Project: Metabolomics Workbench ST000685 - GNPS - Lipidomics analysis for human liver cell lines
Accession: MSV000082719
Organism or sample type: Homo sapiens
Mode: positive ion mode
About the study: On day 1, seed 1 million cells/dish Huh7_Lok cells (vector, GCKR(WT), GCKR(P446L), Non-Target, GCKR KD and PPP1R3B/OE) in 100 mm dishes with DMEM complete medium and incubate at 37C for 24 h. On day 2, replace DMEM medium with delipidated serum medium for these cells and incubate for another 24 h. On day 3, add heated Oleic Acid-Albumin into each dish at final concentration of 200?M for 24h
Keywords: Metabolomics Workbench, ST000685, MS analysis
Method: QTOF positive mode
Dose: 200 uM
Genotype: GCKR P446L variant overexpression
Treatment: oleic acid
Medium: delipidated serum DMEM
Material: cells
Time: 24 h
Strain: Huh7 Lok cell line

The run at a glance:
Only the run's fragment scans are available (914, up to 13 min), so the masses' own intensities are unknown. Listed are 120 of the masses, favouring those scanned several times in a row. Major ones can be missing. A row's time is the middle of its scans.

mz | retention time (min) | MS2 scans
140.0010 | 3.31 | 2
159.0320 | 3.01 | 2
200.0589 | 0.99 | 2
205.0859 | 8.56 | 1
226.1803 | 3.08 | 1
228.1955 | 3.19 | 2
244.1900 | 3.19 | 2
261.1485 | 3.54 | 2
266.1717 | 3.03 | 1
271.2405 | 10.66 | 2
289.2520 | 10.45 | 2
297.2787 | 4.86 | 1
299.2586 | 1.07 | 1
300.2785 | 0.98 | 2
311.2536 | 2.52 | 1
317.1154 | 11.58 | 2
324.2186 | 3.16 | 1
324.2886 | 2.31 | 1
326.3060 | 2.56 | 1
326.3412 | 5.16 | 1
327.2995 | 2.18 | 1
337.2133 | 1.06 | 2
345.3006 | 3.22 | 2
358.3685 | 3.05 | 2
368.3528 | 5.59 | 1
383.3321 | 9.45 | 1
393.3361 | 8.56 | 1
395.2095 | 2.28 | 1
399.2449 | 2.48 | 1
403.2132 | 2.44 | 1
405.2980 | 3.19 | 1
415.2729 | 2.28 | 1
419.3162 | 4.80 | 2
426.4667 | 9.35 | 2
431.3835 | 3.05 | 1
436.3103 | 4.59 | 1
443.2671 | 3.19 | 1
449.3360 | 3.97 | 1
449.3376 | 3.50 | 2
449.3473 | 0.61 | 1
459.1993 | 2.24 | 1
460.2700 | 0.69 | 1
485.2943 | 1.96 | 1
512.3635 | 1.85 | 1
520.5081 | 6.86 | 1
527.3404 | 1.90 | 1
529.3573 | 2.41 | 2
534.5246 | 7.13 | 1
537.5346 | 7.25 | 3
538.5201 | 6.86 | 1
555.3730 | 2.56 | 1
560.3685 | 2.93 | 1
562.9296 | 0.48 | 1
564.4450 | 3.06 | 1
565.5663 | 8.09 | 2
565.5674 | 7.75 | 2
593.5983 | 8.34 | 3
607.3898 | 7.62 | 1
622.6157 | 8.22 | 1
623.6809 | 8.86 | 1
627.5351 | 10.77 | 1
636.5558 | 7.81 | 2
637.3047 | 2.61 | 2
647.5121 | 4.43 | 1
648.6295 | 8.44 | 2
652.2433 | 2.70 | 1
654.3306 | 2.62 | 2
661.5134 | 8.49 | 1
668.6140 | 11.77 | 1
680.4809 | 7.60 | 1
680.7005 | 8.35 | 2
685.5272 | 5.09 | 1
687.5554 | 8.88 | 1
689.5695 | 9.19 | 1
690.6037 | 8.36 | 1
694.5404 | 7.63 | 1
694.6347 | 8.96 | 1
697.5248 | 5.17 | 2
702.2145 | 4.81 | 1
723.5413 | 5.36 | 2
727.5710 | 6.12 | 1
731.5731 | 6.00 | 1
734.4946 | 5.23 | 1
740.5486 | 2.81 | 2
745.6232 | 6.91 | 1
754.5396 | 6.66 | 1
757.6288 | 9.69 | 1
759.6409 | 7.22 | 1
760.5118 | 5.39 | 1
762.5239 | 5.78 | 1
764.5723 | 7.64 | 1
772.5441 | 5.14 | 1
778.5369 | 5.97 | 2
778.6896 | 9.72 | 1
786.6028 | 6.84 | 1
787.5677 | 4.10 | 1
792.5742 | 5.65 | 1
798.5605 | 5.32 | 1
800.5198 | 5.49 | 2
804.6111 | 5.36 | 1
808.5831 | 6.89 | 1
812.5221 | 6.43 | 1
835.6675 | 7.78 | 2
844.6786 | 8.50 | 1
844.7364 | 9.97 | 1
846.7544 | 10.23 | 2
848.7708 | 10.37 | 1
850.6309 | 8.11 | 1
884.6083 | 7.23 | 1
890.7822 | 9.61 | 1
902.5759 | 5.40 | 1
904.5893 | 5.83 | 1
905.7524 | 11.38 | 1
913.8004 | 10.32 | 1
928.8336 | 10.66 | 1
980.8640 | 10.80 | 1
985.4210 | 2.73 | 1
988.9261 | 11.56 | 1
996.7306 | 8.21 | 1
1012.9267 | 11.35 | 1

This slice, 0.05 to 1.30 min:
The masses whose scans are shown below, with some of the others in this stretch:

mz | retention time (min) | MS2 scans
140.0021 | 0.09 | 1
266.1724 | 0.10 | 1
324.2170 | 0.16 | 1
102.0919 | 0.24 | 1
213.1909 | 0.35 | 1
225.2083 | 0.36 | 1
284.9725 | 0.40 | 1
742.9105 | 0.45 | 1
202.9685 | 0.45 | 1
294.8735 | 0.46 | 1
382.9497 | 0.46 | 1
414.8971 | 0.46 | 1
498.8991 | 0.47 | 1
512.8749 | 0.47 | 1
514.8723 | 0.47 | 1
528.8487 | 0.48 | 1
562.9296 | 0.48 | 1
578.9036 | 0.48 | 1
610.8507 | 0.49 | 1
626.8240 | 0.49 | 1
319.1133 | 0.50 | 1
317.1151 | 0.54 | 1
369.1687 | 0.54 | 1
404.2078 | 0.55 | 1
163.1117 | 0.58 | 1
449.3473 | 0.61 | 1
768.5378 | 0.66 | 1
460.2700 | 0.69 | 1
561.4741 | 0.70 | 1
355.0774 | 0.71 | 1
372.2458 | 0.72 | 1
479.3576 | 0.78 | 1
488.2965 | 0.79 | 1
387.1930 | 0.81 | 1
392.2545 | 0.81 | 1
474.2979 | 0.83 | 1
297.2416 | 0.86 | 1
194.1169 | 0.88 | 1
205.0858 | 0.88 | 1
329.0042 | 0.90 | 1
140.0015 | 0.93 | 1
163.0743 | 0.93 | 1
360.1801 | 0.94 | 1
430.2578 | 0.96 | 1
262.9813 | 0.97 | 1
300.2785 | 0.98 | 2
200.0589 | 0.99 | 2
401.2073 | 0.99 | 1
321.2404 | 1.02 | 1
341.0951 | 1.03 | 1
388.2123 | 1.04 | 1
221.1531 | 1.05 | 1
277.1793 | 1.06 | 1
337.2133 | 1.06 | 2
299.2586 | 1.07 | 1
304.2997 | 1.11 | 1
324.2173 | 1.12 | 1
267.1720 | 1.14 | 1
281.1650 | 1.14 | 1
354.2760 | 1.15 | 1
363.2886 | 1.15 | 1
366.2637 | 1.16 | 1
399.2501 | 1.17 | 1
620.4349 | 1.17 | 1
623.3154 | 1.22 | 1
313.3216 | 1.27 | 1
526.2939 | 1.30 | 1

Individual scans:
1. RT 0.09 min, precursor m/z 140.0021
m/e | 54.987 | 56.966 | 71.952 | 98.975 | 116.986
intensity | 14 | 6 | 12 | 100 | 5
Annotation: Likely inorganic or metal-containing ion. Estimated probability 0.80.

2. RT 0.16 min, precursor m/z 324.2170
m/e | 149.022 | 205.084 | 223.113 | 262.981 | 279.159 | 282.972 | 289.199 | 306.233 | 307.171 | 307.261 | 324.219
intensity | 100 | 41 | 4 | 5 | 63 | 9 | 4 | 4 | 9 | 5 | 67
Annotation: Mass differences fit C2H7N to 279.159. Formula candidates: C18H30NO4+ 0.36.

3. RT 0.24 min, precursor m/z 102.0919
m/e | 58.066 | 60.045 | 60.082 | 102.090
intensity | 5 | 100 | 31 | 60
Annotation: Best ion formula, uncertain: C5H12NO+.

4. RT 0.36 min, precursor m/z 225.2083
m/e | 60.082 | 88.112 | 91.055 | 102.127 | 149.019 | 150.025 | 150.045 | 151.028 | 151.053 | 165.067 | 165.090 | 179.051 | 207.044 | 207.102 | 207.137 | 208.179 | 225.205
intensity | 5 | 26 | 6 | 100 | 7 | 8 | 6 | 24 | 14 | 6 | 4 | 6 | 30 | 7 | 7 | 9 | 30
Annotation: Low-mass fragments fit 102.127 C6H16N+, 88.112 C5H14N+.

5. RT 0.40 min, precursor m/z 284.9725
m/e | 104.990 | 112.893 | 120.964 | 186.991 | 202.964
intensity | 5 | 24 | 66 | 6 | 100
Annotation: Likely inorganic or metal-containing ion. Estimated probability 0.80.

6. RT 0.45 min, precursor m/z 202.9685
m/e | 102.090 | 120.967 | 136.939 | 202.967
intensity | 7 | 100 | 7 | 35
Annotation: Likely salt cluster ion: C2H6O6PNa2+. Estimated probability 0.97.

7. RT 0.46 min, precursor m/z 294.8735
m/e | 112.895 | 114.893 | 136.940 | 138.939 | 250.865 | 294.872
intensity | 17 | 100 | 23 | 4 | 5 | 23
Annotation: Likely inorganic or metal-containing ion. Estimated probability 0.80.

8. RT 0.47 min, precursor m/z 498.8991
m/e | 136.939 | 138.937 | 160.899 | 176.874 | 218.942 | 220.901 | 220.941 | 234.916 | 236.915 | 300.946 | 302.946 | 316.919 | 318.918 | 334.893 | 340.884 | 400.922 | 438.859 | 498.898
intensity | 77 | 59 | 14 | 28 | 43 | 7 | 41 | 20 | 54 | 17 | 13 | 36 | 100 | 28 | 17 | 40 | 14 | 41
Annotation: Likely salt cluster ion. Estimated probability 0.80.

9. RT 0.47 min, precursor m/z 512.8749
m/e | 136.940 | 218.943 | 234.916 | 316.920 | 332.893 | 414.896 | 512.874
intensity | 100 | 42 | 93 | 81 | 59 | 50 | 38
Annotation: Likely inorganic or metal-containing ion. Estimated probability 0.80.

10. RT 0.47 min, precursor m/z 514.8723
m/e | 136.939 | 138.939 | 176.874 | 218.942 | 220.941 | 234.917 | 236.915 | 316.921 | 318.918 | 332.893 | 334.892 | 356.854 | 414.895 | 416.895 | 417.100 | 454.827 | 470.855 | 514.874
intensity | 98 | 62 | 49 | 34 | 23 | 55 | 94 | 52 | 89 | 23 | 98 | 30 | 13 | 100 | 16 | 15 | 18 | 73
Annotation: Likely inorganic or metal-containing ion. Estimated probability 0.80.

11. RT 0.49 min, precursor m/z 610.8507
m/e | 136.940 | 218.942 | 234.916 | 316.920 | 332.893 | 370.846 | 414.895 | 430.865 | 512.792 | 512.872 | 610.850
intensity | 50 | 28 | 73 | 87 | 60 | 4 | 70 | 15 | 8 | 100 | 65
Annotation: Likely inorganic or metal-containing ion. Estimated probability 0.80.

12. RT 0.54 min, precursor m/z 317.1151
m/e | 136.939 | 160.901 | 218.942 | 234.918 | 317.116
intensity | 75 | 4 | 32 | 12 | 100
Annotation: Best ion formula, uncertain: C19H18NaO3+. Another ion of the same compound would help confirm this. Some main peaks are unassigned, so the spectrum may be mixed.

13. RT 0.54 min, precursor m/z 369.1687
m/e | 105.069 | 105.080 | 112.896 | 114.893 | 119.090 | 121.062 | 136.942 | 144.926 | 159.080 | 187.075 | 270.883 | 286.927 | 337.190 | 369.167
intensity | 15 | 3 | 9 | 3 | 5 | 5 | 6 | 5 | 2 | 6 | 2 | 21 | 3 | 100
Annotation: Best ion formula, uncertain: C20H26NaO5+. This scan alone may not settle the call.

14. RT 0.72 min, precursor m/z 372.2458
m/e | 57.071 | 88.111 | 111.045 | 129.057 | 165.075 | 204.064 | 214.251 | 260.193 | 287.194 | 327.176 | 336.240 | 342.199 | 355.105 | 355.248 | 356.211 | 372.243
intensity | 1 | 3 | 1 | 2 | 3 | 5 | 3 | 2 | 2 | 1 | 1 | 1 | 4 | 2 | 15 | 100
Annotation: Low-mass fragments fit 111.045 C6H7O2+, 88.111 C5H14N+.

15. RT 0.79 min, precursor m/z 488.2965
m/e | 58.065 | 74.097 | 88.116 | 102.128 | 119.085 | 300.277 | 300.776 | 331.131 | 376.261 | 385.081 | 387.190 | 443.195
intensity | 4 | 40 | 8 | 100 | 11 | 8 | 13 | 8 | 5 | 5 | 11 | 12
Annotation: Low-mass fragments fit 119.085 C9H11+, 102.128 C6H16N+, 74.097 C4H12N+.

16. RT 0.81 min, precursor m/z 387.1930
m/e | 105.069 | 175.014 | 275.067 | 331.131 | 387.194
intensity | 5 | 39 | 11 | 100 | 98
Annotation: Mass differences fit C4H8 to 331.131. Low-mass fragments fit 105.069 C8H9+. Formula candidates: C24H28NaO3+ 0.09.

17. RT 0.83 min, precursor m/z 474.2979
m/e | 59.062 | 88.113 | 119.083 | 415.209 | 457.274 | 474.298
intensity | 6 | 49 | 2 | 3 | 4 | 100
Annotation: Low-mass fragments fit 88.113 C5H14N+. Formula candidates: C31H40NO3+ 0.34; C26H40N3O5+ 0.14.

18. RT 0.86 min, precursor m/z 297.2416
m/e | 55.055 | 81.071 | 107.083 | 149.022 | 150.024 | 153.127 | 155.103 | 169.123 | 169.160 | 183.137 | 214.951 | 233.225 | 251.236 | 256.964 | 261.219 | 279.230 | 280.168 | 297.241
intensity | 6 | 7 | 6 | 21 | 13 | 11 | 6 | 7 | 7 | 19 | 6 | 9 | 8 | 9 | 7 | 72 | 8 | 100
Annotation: Ion C18H33O3+, likely [M+H]+ of C18H32O3; structure open. Estimated probability 0.84.
Fragment ions: 153.127 C10H17O+ loss of C8H16O2; 183.137 C11H19O2+ loss of C7H14O; 233.225 C17H29+ loss of CH2O2 + H2O; 251.236 C17H31O+ loss of CH2O2; 261.219 C18H29O+ loss of 2 H2O; 279.230 C18H31O2+ loss of H2O; 297.241 C18H33O3+ (precursor)

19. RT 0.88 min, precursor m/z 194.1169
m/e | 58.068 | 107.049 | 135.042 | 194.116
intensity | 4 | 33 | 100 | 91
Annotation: Best ion formula, uncertain: C11H16NO2+. This scan alone may not settle the call.

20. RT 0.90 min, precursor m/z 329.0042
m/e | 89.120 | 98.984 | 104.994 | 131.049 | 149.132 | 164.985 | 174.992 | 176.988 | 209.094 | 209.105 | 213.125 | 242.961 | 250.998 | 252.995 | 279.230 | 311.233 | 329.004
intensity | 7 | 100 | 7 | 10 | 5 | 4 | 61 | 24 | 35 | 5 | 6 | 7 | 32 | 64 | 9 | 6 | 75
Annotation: Formula candidates: C6H11N4O8P2+ 0.09. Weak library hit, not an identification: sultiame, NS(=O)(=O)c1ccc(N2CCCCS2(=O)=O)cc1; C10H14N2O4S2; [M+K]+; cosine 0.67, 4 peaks.

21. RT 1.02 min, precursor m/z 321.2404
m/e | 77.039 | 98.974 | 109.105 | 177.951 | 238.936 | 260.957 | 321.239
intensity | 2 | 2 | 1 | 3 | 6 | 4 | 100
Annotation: Ion formula C18H34NaO3+; adduct and structure open. Another ion of the same compound would help confirm this.

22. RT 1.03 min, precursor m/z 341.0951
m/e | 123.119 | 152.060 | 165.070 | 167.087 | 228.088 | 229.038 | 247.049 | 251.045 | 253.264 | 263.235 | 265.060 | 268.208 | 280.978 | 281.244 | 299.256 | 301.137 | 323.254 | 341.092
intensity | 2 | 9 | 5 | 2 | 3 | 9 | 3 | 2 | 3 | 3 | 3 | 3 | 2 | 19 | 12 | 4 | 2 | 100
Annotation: Ion C19H18O4P+, likely [M+H]+ of C19H17O4P; structure open.

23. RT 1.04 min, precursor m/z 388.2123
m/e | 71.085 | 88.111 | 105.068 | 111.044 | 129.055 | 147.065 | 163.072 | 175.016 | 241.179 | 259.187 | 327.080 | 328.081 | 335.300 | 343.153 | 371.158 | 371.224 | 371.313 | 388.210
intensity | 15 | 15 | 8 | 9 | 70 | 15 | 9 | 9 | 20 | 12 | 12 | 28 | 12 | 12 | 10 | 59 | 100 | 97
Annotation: Mass differences fit C2H7N to 343.153. Low-mass fragments fit 129.055 C6H9O3+, 88.111 C5H14N+, 71.085 C5H11+.

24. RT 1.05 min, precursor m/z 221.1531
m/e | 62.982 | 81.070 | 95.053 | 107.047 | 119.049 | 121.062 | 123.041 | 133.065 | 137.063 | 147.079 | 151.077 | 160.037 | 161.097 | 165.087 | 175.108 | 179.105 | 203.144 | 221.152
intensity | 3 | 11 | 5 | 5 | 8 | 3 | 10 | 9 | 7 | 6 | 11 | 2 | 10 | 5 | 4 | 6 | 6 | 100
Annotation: Ion formula C14H21O2+; adduct and structure open. This scan alone may not settle the call.

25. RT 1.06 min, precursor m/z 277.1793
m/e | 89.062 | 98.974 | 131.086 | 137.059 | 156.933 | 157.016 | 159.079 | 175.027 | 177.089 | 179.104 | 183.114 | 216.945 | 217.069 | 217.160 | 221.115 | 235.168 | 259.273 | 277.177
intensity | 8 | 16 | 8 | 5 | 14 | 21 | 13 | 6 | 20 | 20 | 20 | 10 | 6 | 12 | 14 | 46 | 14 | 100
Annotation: Ion C17H25O3+, likely [M+H]+ of C17H24O3; structure open.

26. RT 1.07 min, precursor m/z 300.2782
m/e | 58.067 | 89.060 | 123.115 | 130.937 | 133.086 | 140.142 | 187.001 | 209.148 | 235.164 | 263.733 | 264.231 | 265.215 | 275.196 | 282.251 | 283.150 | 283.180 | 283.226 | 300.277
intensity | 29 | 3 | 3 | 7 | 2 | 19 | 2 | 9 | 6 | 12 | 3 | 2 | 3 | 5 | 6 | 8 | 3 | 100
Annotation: Low-mass fragments fit 89.060 C4H9O2+.

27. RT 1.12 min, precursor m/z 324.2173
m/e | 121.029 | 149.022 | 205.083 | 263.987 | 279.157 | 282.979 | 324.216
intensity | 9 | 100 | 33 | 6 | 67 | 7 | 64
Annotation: Ion formula C18H30NO4+; adduct and structure open. This scan alone may not settle the call.

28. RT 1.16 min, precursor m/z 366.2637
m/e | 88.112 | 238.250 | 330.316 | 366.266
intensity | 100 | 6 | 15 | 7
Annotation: Best ion formula, uncertain: C21H36NO4+. Estimated probability 0.63.
Fragment ions: 88.112 C5H14N+; 238.250 C16H32N+ loss of C5H4O4; 366.266 C21H36NO4+ (precursor)

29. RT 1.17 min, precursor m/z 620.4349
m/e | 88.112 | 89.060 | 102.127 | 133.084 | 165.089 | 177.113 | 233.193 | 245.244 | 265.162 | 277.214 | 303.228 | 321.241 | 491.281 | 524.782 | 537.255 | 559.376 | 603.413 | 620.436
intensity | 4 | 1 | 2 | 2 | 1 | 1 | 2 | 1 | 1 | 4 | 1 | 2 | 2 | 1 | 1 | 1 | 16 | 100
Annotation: Best ion formula, uncertain: C32H62NO10+.

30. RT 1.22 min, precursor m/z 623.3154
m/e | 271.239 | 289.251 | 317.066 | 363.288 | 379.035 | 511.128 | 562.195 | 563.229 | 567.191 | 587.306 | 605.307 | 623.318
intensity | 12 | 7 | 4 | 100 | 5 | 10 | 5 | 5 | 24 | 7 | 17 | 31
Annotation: Tentatively the lipid LPI 20:3 (C29H51O12P, [M+H]+). Estimated probability 0.59.
Fragment ions: 271.239 C20H31+; 289.251 C20H33O+; 317.066 C16H13O7+; 363.288 C23H39O3+; 605.307 C29H50O11P+ loss of H2O; 623.318 C29H52O12P+ (precursor)

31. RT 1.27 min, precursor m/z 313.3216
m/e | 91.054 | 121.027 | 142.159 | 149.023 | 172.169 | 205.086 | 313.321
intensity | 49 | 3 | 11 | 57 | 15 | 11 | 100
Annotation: Ion C19H41N2O+, likely [M+H]+ of C19H40N2O; structure open. Estimated probability 0.88.
Fragment ions: 91.054 C7H7+; 142.159 C9H20N+ loss of C10H21NO; 172.169 C10H22NO+ loss of C9H19N; 313.321 C19H41N2O+ (precursor)

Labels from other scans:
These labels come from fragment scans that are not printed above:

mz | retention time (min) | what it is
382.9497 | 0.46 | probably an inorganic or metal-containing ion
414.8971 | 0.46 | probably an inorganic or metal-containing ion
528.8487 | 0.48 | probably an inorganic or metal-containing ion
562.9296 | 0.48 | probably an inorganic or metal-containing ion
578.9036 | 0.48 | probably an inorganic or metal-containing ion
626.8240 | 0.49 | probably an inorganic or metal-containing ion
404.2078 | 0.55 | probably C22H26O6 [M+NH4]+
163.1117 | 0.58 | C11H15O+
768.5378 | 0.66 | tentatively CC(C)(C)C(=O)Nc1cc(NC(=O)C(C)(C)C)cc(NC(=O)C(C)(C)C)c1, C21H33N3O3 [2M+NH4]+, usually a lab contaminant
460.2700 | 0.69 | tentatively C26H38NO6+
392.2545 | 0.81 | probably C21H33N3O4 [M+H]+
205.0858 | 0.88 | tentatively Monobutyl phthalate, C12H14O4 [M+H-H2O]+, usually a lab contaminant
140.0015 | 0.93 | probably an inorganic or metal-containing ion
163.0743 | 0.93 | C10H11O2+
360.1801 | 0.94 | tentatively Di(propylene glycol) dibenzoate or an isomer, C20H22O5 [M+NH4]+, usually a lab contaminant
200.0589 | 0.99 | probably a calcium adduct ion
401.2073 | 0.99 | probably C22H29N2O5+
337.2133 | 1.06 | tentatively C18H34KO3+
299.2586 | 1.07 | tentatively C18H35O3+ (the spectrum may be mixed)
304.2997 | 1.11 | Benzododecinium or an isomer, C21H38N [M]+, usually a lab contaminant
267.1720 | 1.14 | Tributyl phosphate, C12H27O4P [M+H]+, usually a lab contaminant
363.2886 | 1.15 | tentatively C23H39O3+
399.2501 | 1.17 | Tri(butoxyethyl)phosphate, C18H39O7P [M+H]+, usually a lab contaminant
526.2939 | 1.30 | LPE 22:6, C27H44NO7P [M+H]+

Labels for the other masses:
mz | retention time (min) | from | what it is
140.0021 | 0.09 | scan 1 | probably an inorganic or metal-containing ion
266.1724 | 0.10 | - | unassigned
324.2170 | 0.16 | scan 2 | unassigned
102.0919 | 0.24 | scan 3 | tentatively C5H12NO+
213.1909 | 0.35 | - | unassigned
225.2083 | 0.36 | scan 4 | unassigned
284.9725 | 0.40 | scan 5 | probably an inorganic or metal-containing ion
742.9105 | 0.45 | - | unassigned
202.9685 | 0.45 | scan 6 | probably a salt cluster ion
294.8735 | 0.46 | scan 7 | probably an inorganic or metal-containing ion
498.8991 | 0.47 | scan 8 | probably a salt cluster ion
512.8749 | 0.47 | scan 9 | probably an inorganic or metal-containing ion
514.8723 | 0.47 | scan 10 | probably an inorganic or metal-containing ion
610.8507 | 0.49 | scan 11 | probably an inorganic or metal-containing ion
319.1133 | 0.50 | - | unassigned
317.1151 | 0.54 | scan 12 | tentatively C19H18NaO3+ (the spectrum may be mixed)
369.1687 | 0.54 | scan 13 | tentatively C20H26NaO5+
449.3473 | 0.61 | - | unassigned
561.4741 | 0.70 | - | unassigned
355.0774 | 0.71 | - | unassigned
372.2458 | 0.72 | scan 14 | unassigned
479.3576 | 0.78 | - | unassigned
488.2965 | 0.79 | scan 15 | unassigned
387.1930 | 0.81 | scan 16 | unassigned
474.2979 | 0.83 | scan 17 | unassigned
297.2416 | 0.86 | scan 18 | probably C18H32O3 [M+H]+
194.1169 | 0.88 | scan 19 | tentatively C11H16NO2+
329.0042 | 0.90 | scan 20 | unassigned
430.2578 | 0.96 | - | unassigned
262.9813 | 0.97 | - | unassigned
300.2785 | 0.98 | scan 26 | unassigned
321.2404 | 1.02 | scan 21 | probably C18H34NaO3+
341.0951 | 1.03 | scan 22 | probably C19H17O4P [M+H]+
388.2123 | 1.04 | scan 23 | unassigned
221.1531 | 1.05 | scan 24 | probably C14H21O2+
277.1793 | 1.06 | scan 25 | probably C17H24O3 [M+H]+
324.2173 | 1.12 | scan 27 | probably C18H30NO4+
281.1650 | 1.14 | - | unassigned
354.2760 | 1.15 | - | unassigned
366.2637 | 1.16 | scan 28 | tentatively C21H36NO4+
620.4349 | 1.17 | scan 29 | tentatively C32H62NO10+
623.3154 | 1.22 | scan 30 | tentatively LPI 20:3, C29H51O12P [M+H]+
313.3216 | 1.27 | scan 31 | probably C19H40N2O [M+H]+